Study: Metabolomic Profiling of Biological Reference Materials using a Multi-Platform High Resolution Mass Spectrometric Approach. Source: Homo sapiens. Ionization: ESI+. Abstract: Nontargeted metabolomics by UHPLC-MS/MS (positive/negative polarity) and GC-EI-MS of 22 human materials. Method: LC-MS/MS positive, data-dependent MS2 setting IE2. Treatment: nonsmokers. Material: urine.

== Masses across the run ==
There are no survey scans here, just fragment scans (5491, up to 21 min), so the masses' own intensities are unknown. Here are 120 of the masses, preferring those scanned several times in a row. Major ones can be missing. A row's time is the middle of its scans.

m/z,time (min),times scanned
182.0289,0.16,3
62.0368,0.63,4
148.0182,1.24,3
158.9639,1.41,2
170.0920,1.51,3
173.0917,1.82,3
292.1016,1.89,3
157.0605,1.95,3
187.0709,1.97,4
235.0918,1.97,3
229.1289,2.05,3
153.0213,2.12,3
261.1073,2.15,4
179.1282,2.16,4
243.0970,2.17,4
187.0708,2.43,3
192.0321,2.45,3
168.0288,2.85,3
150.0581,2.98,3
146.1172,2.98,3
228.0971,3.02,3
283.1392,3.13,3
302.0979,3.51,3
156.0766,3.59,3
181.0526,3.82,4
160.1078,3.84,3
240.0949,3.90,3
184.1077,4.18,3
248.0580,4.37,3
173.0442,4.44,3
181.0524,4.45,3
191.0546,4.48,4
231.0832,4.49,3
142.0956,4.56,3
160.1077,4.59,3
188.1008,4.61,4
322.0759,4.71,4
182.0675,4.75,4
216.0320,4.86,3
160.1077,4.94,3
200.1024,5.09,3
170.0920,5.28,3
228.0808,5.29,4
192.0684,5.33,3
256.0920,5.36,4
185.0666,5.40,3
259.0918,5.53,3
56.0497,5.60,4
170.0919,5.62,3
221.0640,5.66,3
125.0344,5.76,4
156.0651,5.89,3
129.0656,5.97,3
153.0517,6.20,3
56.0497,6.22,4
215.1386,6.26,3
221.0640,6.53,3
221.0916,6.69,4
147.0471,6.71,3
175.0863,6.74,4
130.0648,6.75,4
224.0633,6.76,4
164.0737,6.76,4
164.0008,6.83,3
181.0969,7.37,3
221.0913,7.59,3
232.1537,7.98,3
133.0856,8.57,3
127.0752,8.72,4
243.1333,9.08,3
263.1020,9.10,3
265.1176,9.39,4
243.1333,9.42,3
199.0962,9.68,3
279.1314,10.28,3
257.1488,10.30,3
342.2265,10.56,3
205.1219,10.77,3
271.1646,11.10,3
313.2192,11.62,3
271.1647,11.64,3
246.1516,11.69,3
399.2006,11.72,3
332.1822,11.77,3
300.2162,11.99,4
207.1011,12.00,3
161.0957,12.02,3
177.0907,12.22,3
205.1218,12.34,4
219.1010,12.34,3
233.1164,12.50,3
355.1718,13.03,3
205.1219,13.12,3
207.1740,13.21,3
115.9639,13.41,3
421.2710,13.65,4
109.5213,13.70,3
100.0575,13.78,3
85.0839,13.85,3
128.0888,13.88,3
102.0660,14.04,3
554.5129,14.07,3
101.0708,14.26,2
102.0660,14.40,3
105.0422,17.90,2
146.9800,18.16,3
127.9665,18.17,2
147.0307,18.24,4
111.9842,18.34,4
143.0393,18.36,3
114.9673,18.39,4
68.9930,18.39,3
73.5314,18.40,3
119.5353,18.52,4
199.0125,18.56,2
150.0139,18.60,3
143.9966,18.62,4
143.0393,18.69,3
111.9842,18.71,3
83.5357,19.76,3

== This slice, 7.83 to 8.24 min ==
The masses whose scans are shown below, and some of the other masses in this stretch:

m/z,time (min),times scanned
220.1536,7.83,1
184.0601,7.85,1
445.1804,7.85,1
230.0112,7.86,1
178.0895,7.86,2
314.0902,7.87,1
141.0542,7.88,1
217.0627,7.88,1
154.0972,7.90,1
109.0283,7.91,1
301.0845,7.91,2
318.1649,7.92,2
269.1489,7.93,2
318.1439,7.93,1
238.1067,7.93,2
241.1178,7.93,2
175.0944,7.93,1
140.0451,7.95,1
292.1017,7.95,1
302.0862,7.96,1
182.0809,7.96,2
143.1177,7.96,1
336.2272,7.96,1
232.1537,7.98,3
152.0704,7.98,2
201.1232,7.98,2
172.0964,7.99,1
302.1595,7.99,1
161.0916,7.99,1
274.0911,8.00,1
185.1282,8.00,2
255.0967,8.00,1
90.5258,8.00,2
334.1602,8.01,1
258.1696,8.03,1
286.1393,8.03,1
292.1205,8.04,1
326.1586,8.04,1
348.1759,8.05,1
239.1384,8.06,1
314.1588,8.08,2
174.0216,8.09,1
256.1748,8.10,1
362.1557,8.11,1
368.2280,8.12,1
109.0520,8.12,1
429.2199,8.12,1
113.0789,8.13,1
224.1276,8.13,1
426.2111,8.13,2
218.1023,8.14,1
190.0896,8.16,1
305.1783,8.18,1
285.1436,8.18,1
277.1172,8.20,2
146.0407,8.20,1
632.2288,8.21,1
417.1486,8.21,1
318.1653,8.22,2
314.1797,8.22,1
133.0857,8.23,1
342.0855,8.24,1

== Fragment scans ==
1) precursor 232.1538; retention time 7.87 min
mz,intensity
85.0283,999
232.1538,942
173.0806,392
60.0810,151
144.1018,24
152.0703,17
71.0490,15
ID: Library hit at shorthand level: CAR 4:0 | C11H22NO4 | [M]+. The spectrum gives chain length, not branching or attachment site.
Peak formulas, by exact mass:
60.0810 C3H10N+
71.0490 C4H7O+
85.0283 C4H5O2+
144.1018 C7H14NO2+ loss of C4H8O2
173.0806 C8H13O4+ loss of C3H9N
232.1538 precursor

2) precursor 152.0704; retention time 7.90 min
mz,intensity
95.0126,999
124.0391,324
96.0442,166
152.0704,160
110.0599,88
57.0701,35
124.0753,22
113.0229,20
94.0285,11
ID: Ion formula C8H10NO2+; adduct and structure open.
Peak formulas, by exact mass:
95.0126 C5H3O2+ loss of C3H7N
96.0442 C5H6NO+ loss of C3H4O
110.0599 C6H8NO+ loss of C2H2O
124.0391 C6H6NO2+ loss of C2H4
152.0704 precursor

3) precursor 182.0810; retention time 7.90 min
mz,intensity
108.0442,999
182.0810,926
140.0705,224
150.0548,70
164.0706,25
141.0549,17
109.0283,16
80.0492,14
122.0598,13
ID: Ion formula C9H12NO3+; adduct and structure open.
Peak formulas, by exact mass:
108.0442 C6H6NO+ loss of C3H6O2
140.0705 C7H10NO2+ loss of C2H2O
150.0548 C8H8NO2+ loss of CH4O
182.0810 precursor

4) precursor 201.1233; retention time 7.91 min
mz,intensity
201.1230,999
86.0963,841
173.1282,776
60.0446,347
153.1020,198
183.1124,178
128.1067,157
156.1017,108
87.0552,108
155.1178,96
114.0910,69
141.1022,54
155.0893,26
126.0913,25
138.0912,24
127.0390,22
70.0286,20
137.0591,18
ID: Ion formula C9H17N2O3+; adduct and structure open. Class: Carboxylic acids and derivatives.
Peak formulas, by exact mass:
60.0446 C2H6NO+
86.0963 C5H12N+
87.0552 C3H7N2O+
114.0910 C6H12NO+ loss of C3H5NO2
128.1067 C7H14NO+ loss of C2H3NO2
141.1022 C7H13N2O+ loss of C2H4O2
153.1020 C8H13N2O+ loss of CH4O2
155.1178 C8H15N2O+ loss of CH2O2
156.1017 C8H14NO2+ loss of CH3NO
173.1282 C8H17N2O2+ loss of CO
183.1124 C9H15N2O2+ loss of H2O
201.1230 precursor

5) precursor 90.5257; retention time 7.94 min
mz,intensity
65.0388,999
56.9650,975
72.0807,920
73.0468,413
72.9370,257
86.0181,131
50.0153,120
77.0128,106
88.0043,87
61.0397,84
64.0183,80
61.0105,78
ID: No confident match or formula.

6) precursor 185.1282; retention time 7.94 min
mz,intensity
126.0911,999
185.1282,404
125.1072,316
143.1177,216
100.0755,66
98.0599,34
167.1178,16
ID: Ion formula C9H17N2O2+; adduct and structure open. Class: Pyrrolidines.
Peak formulas, by exact mass:
100.0755 C5H10NO+ loss of C4H7NO
125.1072 C7H13N2+ loss of C2H4O2
126.0911 C7H12NO+ loss of C2H5NO
143.1177 C7H15N2O+ loss of C2H2O
185.1282 precursor

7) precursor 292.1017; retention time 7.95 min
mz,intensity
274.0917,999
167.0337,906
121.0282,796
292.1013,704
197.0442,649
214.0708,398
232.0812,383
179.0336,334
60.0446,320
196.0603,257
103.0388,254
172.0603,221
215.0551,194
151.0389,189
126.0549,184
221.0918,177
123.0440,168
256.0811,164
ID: Ion formula C11H18NO8+; adduct and structure open.
Peak formulas, by exact mass:
60.0446 C2H6NO+
103.0388 C4H7O3+
121.0282 C7H5O2+
123.0440 C7H7O2+
126.0549 C6H8NO2+
151.0389 C8H7O3+
167.0337 C8H7O4+
172.0603 C7H10NO4+
179.0336 C9H7O4+
196.0603 C9H10NO4+
197.0442 C9H9O5+
214.0708 C9H12NO5+ loss of C2H6O3
215.0551 C9H11O6+ loss of C2H7NO2
232.0812 C9H14NO6+ loss of C2H4O2
256.0811 C11H14NO6+ loss of 2 H2O
274.0917 C11H16NO7+ loss of H2O
292.1013 precursor

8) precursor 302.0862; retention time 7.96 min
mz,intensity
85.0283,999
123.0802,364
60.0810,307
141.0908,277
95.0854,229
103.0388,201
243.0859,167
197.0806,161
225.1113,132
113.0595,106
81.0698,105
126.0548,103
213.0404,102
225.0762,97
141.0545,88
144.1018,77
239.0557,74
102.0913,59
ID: Best ion formula, uncertain: C12H16NO8+.
Peak formulas, by exact mass:
60.0810 C3H10N+
81.0698 C6H9+
85.0283 C4H5O2+
95.0854 C7H11+
102.0913 C5H12NO+
103.0388 C4H7O3+
113.0595 C6H9O2+
123.0802 C8H11O+
126.0548 C6H8NO2+
141.0545 C7H9O3+
141.0908 C8H13O2+
197.0806 C10H13O4+
225.0762 C11H13O5+ loss of CH3NO3
243.0859 C11H15O6+ loss of CHNO2

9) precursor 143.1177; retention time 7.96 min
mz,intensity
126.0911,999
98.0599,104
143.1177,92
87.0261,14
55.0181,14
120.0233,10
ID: Ion formula C7H15N2O+; adduct and structure open.
Peak formulas, by exact mass:
98.0599 C5H8NO+ loss of C2H7N
126.0911 C7H12NO+ loss of NH3
143.1177 precursor

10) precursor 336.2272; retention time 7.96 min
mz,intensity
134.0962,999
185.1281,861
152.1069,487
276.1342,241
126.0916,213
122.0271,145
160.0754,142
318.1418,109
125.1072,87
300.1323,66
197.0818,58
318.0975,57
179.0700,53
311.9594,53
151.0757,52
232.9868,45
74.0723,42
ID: Candidate ion formulas, none certain: C18H30N3O3+ 0.85. If right, neutral C18H29N3O3, [M+H]+. Assuming C18H30N3O3+: peaks explained: 185.1281 C9H17N2O2+, 179.0700 C10H11O3+, 160.0754 C10H10NO+, 152.1069 C9H14NO+, 151.0757 C9H11O2+, 134.0962 C9H12N+, 126.0916 C7H12NO+, 125.1072 C7H13N2+.

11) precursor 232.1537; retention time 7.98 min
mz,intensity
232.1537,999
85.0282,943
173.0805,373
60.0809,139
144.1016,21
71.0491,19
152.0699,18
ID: C11H22NO4, seen as [M]+: CAR 4:0.
Peak formulas, by exact mass:
60.0809 C3H10N+
71.0491 C4H7O+
85.0282 C4H5O2+
144.1016 C7H14NO2+ loss of C4H8O2
173.0805 C8H13O4+ loss of C3H9N
232.1537 precursor

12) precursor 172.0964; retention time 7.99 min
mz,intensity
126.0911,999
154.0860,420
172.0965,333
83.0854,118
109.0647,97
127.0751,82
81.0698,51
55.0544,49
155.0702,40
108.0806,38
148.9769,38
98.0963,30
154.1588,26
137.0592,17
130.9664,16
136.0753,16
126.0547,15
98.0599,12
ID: Ion formula C8H14NO3+; adduct and structure open.
Peak formulas, by exact mass:
55.0544 C4H7+
81.0698 C6H9+ loss of C2H5NO3
83.0854 C6H11+ loss of C2H3NO3
109.0647 C7H9O+ loss of CH5NO2
126.0911 C7H12NO+ loss of CH2O2
127.0751 C7H11O2+ loss of CH3NO
154.0860 C8H12NO2+ loss of H2O
155.0702 C8H11O3+ loss of NH3
172.0965 precursor

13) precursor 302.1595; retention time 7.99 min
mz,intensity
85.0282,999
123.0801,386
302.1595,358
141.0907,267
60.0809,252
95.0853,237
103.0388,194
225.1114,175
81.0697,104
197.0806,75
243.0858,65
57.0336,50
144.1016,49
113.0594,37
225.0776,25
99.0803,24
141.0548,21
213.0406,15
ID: Lipid: CAR 7:2;O2 (C14H23NO6, [M+H]+). Only the carbons, unsaturation and extra oxygens of the chain are known.
Peak formulas, by exact mass:
57.0336 C3H5O+
60.0809 C3H10N+
81.0697 C6H9+
85.0282 C4H5O2+
95.0853 C7H11+
103.0388 C4H7O3+
123.0801 C8H11O+
141.0907 C8H13O2+
144.1016 C7H14NO2+
197.0806 C10H13O4+
225.1114 C12H17O4+ loss of C2H7NO2
243.0858 C11H15O6+ loss of C3H9N
302.1595 precursor

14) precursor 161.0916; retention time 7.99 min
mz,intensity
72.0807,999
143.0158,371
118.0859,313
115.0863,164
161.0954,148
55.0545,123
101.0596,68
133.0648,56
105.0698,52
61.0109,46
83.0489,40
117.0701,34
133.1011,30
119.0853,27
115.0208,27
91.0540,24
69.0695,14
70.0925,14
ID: C6H13N2O3+; most likely C6H12N2O3 as [M+H]+. No structure assigned.
Candidates for C6H12N2O3 [M+H]+, with the chance of each:
N-carbamoyl-valine, CC(C)C(NC(N)=O)C(=O)O: 0.47
not listed: 0.53
Peak formulas, by exact mass:
55.0545 C4H7+
72.0807 C4H10N+ loss of C2H3NO3
83.0489 C5H7O+ loss of CH6N2O2
101.0596 C5H9O2+ loss of CH4N2O
115.0863 C5H11N2O+ loss of CH2O2
118.0859 C5H12NO2+ loss of HNCO

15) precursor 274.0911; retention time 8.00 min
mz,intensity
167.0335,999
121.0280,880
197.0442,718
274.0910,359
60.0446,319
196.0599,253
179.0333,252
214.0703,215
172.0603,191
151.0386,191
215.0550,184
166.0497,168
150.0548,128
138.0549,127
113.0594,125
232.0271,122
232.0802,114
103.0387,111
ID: Ion formula C11H16NO7+; adduct and structure open.
Peak formulas, by exact mass:
60.0446 C2H6NO+
103.0387 C4H7O3+
113.0594 C6H9O2+
121.0280 C7H5O2+
138.0549 C7H8NO2+
150.0548 C8H8NO2+
151.0386 C8H7O3+
166.0497 C8H8NO3+
167.0335 C8H7O4+
172.0603 C7H10NO4+
179.0333 C9H7O4+
196.0599 C9H10NO4+ loss of C2H6O3
197.0442 C9H9O5+ loss of C2H7NO2
214.0703 C9H12NO5+ loss of C2H4O2
215.0550 C9H11O6+ loss of C2H5NO
274.0910 precursor

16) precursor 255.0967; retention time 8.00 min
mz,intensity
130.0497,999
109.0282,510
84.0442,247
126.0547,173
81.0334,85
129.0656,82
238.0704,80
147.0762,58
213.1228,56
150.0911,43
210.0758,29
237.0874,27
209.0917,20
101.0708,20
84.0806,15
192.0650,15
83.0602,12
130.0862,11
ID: Level 3: related to the [M+H]+ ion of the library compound, CC=CC=CC(=O)NC(CCC(N)=O)C(=O)O, with +O -H2 (+13.9793 Da). Formula C11H14N2O5, [M+H]+. Suggests CH2 oxidized to a carbonyl. The link is tentative.
Peak formulas, by exact mass:
81.0334 C5H5O+
83.0602 C4H7N2+
84.0442 C4H6NO+
101.0708 C4H9N2O+
109.0282 C6H5O2+
126.0547 C6H8NO2+
129.0656 C5H9N2O2+
130.0497 C5H8NO3+
147.0762 C5H11N2O3+
209.0917 C10H13N2O3+ loss of CH2O2
210.0758 C10H12NO4+ loss of CH3NO
238.0704 C11H12NO5+ loss of NH3

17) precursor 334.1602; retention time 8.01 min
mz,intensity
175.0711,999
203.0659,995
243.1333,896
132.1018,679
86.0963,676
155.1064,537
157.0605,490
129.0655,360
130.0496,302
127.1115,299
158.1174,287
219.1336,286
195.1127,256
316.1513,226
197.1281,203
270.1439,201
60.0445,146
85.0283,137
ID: C13H24N3O7+; most likely C13H23N3O7 as [M+H]+. No structure assigned.
Candidates for C13H23N3O7 [M+H]+, with the chance of each:
Ser-Asp-Leu, CC(C)CC(NC(=O)C(CC(=O)O)NC(=O)C(N)CO)C(=O)O: 0.08
Ser-Asp-Ile, CCC(C)C(NC(=O)C(CC(=O)O)NC(=O)C(N)CO)C(=O)O: 0.05
not listed: 0.87
Peak formulas, by exact mass:
60.0445 C2H6NO+
85.0283 C4H5O2+
86.0963 C5H12N+
127.1115 C8H15O+
129.0655 C5H9N2O2+
130.0496 C5H8NO3+
132.1018 C6H14NO2+
155.1064 C9H15O2+
157.0605 C6H9N2O3+
158.1174 C8H16NO2+
175.0711 C6H11N2O4+
195.1127 C10H15N2O2+
197.1281 C10H17N2O2+
203.0659 C7H11N2O5+
219.1336 C9H19N2O4+
243.1333 C11H19N2O4+ loss of C2H5NO3
270.1439 C12H20N3O4+ loss of CH2O2 + H2O

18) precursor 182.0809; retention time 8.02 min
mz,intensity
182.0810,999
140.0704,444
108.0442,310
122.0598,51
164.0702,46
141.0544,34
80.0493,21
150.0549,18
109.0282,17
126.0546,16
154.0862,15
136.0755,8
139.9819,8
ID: Ion formula C9H12NO3+; adduct and structure open.
Peak formulas, by exact mass:
80.0493 C5H6N+
108.0442 C6H6NO+ loss of C3H6O2
122.0598 C7H8NO+ loss of C2H4O2
140.0704 C7H10NO2+ loss of C2H2O
141.0544 C7H9O3+ loss of C2H3N
150.0549 C8H8NO2+ loss of CH4O
164.0702 C9H10NO2+ loss of H2O
182.0810 precursor

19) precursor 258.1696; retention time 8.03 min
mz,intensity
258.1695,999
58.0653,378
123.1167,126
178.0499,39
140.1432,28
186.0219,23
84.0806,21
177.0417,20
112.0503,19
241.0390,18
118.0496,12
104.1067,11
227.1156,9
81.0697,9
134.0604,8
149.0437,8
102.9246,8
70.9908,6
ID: C13H24NO4+; most likely C13H23NO4 as [M+H]+. No structure assigned.
Candidates for C13H23NO4 [M+H]+, with the chance of each:
4-oxo-4-(2,2,6,6-tetramethylpiperidin-4-yl)oxybutanoic acid, CC1(C)CC(OC(=O)CCC(=O)O)CC(C)(C)N1: 0.39
COC(=O)CC(=O)OC1CC(C)(C)NC(C)(C)C1: 0.07
not listed: 0.54
Peak formulas, by exact mass:
58.0653 C3H8N+
84.0806 C5H10N+
123.1167 C9H15+
140.1432 C9H18N+
258.1695 precursor

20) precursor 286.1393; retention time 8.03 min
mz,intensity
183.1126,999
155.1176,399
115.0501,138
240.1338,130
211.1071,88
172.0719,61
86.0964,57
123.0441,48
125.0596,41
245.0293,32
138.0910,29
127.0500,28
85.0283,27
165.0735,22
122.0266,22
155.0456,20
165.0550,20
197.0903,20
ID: Ion formula C12H20N3O5+; adduct and structure open.
Peak formulas, by exact mass:
86.0964 C5H12N+
115.0501 C4H7N2O2+
123.0441 C7H7O2+
125.0596 C7H9O2+
155.1176 C8H15N2O+
172.0719 C6H10N3O3+
183.1126 C9H15N2O2+
211.1071 C10H15N2O3+ loss of C2H5NO2
240.1338 C11H18N3O3+ loss of CH2O2

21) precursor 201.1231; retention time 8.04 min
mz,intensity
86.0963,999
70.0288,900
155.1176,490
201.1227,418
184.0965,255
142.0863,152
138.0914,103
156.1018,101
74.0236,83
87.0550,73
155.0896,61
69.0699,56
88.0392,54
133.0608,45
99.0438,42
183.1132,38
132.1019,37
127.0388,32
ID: Ion formula C9H17N2O3+; adduct and structure open.
Peak formulas, by exact mass:
69.0699 C5H9+
70.0288 C3H4NO+
74.0236 C2H4NO2+
86.0963 C5H12N+
87.0550 C3H7N2O+
88.0392 C3H6NO2+
99.0438 C5H7O2+
133.0608 C4H9N2O3+ loss of C5H8
138.0914 C8H12NO+ loss of CH5NO2
142.0863 C7H12NO2+ loss of C2H5NO
155.1176 C8H15N2O+ loss of CH2O2
156.1018 C8H14NO2+ loss of CH3NO
184.0965 C9H14NO3+ loss of NH3
201.1227 precursor

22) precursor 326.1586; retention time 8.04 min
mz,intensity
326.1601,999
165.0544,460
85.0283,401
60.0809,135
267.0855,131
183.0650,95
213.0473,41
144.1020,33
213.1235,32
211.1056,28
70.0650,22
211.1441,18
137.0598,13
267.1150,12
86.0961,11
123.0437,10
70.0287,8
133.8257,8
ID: Level 3: related to the [M]+ ion of Phenylpropionyl-carnitine, C[N+](C)(C)CC(CC(=O)O)OC(=O)CCc1ccccc1, with +O2 (+31.9898 Da). Ion formula C16H24NO6+. Suggests two more oxygens. Treat the relationship as a lead only.
Peak formulas, by exact mass:
60.0809 C3H10N+
85.0283 C4H5O2+
137.0598 C8H9O2+
144.1020 C7H14NO2+
165.0544 C9H9O3+
267.0855 C13H15O6+ loss of C3H9N
326.1601 precursor

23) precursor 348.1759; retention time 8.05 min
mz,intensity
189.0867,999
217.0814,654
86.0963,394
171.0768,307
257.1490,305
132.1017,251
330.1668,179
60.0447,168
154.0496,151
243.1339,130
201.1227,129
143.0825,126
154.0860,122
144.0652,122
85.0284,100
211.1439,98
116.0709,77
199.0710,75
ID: C14H26N3O7+; most likely C14H25N3O7 as [M+H]+. No structure assigned.
Peak formulas, by exact mass:
60.0447 C2H6NO+
85.0284 C4H5O2+
86.0963 C5H12N+
116.0709 C5H10NO2+
132.1017 C6H14NO2+
144.0652 C6H10NO3+
154.0496 C7H8NO3+
154.0860 C8H12NO2+
171.0768 C7H11N2O3+
189.0867 C7H13N2O4+
199.0710 C8H11N2O4+
201.1227 C9H17N2O3+
211.1439 C11H19N2O2+
217.0814 C8H13N2O5+
243.1339 C11H19N2O4+
257.1490 C12H21N2O4+ loss of C2H5NO3

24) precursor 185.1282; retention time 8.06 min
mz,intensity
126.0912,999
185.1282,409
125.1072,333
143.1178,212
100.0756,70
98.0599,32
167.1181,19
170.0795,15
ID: Ion formula C9H17N2O2+; adduct and structure open.
Peak formulas, by exact mass:
100.0756 C5H10NO+ loss of C4H7NO
125.1072 C7H13N2+ loss of C2H4O2
126.0912 C7H12NO+ loss of C2H5NO
143.1178 C7H15N2O+ loss of C2H2O
185.1282 precursor

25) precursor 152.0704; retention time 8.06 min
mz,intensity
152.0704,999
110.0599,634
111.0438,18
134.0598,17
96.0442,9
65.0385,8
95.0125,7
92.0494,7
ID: Ion formula C8H10NO2+; adduct and structure open.
Peak formulas, by exact mass:
110.0599 C6H8NO+ loss of C2H2O
152.0704 precursor

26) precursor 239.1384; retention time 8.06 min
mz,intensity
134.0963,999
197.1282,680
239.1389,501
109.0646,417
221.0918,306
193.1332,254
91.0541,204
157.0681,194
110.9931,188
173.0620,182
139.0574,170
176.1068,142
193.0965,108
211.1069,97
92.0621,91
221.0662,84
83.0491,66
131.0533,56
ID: Ion formula C12H19N2O3+; adduct and structure open.
Peak formulas, by exact mass:
83.0491 C5H7O+
91.0541 C7H7+
109.0646 C7H9O+
134.0963 C9H12N+
176.1068 C11H14NO+ loss of CH5NO2
193.0965 C10H13N2O2+ loss of C2H6O
193.1332 C11H17N2O+ loss of CH2O2
197.1282 C10H17N2O2+ loss of C2H2O
211.1069 C10H15N2O3+ loss of C2H4
239.1389 precursor

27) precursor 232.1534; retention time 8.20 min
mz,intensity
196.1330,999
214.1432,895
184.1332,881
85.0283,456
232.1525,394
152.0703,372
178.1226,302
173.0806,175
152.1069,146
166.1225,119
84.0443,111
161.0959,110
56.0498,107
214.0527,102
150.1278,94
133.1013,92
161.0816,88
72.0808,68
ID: Level 3: CAR 4:0 | C11H21NO4 | [M+H]+. Branching and the place of the chain on the backbone are not determined.
Peak formulas, by exact mass:
56.0498 C3H6N+
72.0808 C4H10N+
84.0443 C4H6NO+
85.0283 C4H5O2+
133.1013 C10H13+
150.1278 C10H16N+
152.0703 C8H10NO2+
152.1069 C9H14NO+
161.0959 C11H13O+
166.1225 C10H16NO+
173.0806 C8H13O4+ loss of C3H9N
178.1226 C11H16NO+ loss of 3 H2O
184.1332 C10H18NO2+ loss of CH4O2
196.1330 C11H18NO2+ loss of 2 H2O
214.1432 C11H20NO3+ loss of H2O
232.1525 precursor

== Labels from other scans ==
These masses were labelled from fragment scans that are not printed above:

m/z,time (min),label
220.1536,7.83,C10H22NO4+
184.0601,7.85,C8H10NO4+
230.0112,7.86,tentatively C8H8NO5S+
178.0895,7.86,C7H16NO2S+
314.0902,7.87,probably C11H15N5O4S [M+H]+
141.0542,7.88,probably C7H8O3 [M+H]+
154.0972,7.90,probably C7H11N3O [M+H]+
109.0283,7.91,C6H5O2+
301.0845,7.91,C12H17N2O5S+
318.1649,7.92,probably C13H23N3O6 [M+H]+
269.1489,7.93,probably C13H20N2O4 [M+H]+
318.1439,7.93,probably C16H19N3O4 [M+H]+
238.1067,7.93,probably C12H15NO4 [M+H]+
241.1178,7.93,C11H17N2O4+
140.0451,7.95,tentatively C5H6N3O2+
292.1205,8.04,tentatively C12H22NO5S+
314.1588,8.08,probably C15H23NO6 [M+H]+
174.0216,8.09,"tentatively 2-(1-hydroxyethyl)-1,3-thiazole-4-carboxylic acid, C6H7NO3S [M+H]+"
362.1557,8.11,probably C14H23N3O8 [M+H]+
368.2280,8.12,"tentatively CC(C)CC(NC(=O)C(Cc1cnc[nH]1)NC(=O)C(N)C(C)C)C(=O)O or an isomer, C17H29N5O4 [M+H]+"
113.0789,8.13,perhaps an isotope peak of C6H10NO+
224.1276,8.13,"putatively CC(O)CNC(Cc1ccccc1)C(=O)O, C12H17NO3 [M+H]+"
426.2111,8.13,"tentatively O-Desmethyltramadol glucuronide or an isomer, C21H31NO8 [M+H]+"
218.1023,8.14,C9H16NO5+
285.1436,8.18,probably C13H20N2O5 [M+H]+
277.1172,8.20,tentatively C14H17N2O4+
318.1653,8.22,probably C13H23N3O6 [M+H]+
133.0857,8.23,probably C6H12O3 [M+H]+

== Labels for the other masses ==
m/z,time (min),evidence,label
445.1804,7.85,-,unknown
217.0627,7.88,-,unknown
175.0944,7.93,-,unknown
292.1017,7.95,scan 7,C11H18NO8+
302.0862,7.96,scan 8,tentatively C12H16NO8+
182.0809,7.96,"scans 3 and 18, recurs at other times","C9H12NO3+ (perhaps background, or a peak's tail)"
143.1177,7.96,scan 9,C7H15N2O+
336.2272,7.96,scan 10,unknown
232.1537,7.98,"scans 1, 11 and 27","putatively CAR 4:0, C11H22NO4 [M]+"
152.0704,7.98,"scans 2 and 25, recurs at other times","C8H10NO2+ (perhaps background, or a peak's tail)"
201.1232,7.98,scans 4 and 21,C9H17N2O3+
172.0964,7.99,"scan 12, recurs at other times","C8H14NO3+ (perhaps background, or a peak's tail)"
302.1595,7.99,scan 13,"CAR 7:2;O2, C14H23NO6 [M+H]+"
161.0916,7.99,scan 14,probably C6H12N2O3 [M+H]+
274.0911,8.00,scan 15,C11H16NO7+
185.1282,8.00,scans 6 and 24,C9H17N2O2+
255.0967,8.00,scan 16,probably C11H14N2O5 [M+H]+
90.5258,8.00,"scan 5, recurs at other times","unknown (perhaps background, or a peak's tail)"
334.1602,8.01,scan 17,probably C13H23N3O7 [M+H]+
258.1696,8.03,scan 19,probably C13H23NO4 [M+H]+
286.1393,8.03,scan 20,C12H20N3O5+
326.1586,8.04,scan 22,C16H24NO6+
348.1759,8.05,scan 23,probably C14H25N3O7 [M+H]+
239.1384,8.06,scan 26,C12H19N2O3+
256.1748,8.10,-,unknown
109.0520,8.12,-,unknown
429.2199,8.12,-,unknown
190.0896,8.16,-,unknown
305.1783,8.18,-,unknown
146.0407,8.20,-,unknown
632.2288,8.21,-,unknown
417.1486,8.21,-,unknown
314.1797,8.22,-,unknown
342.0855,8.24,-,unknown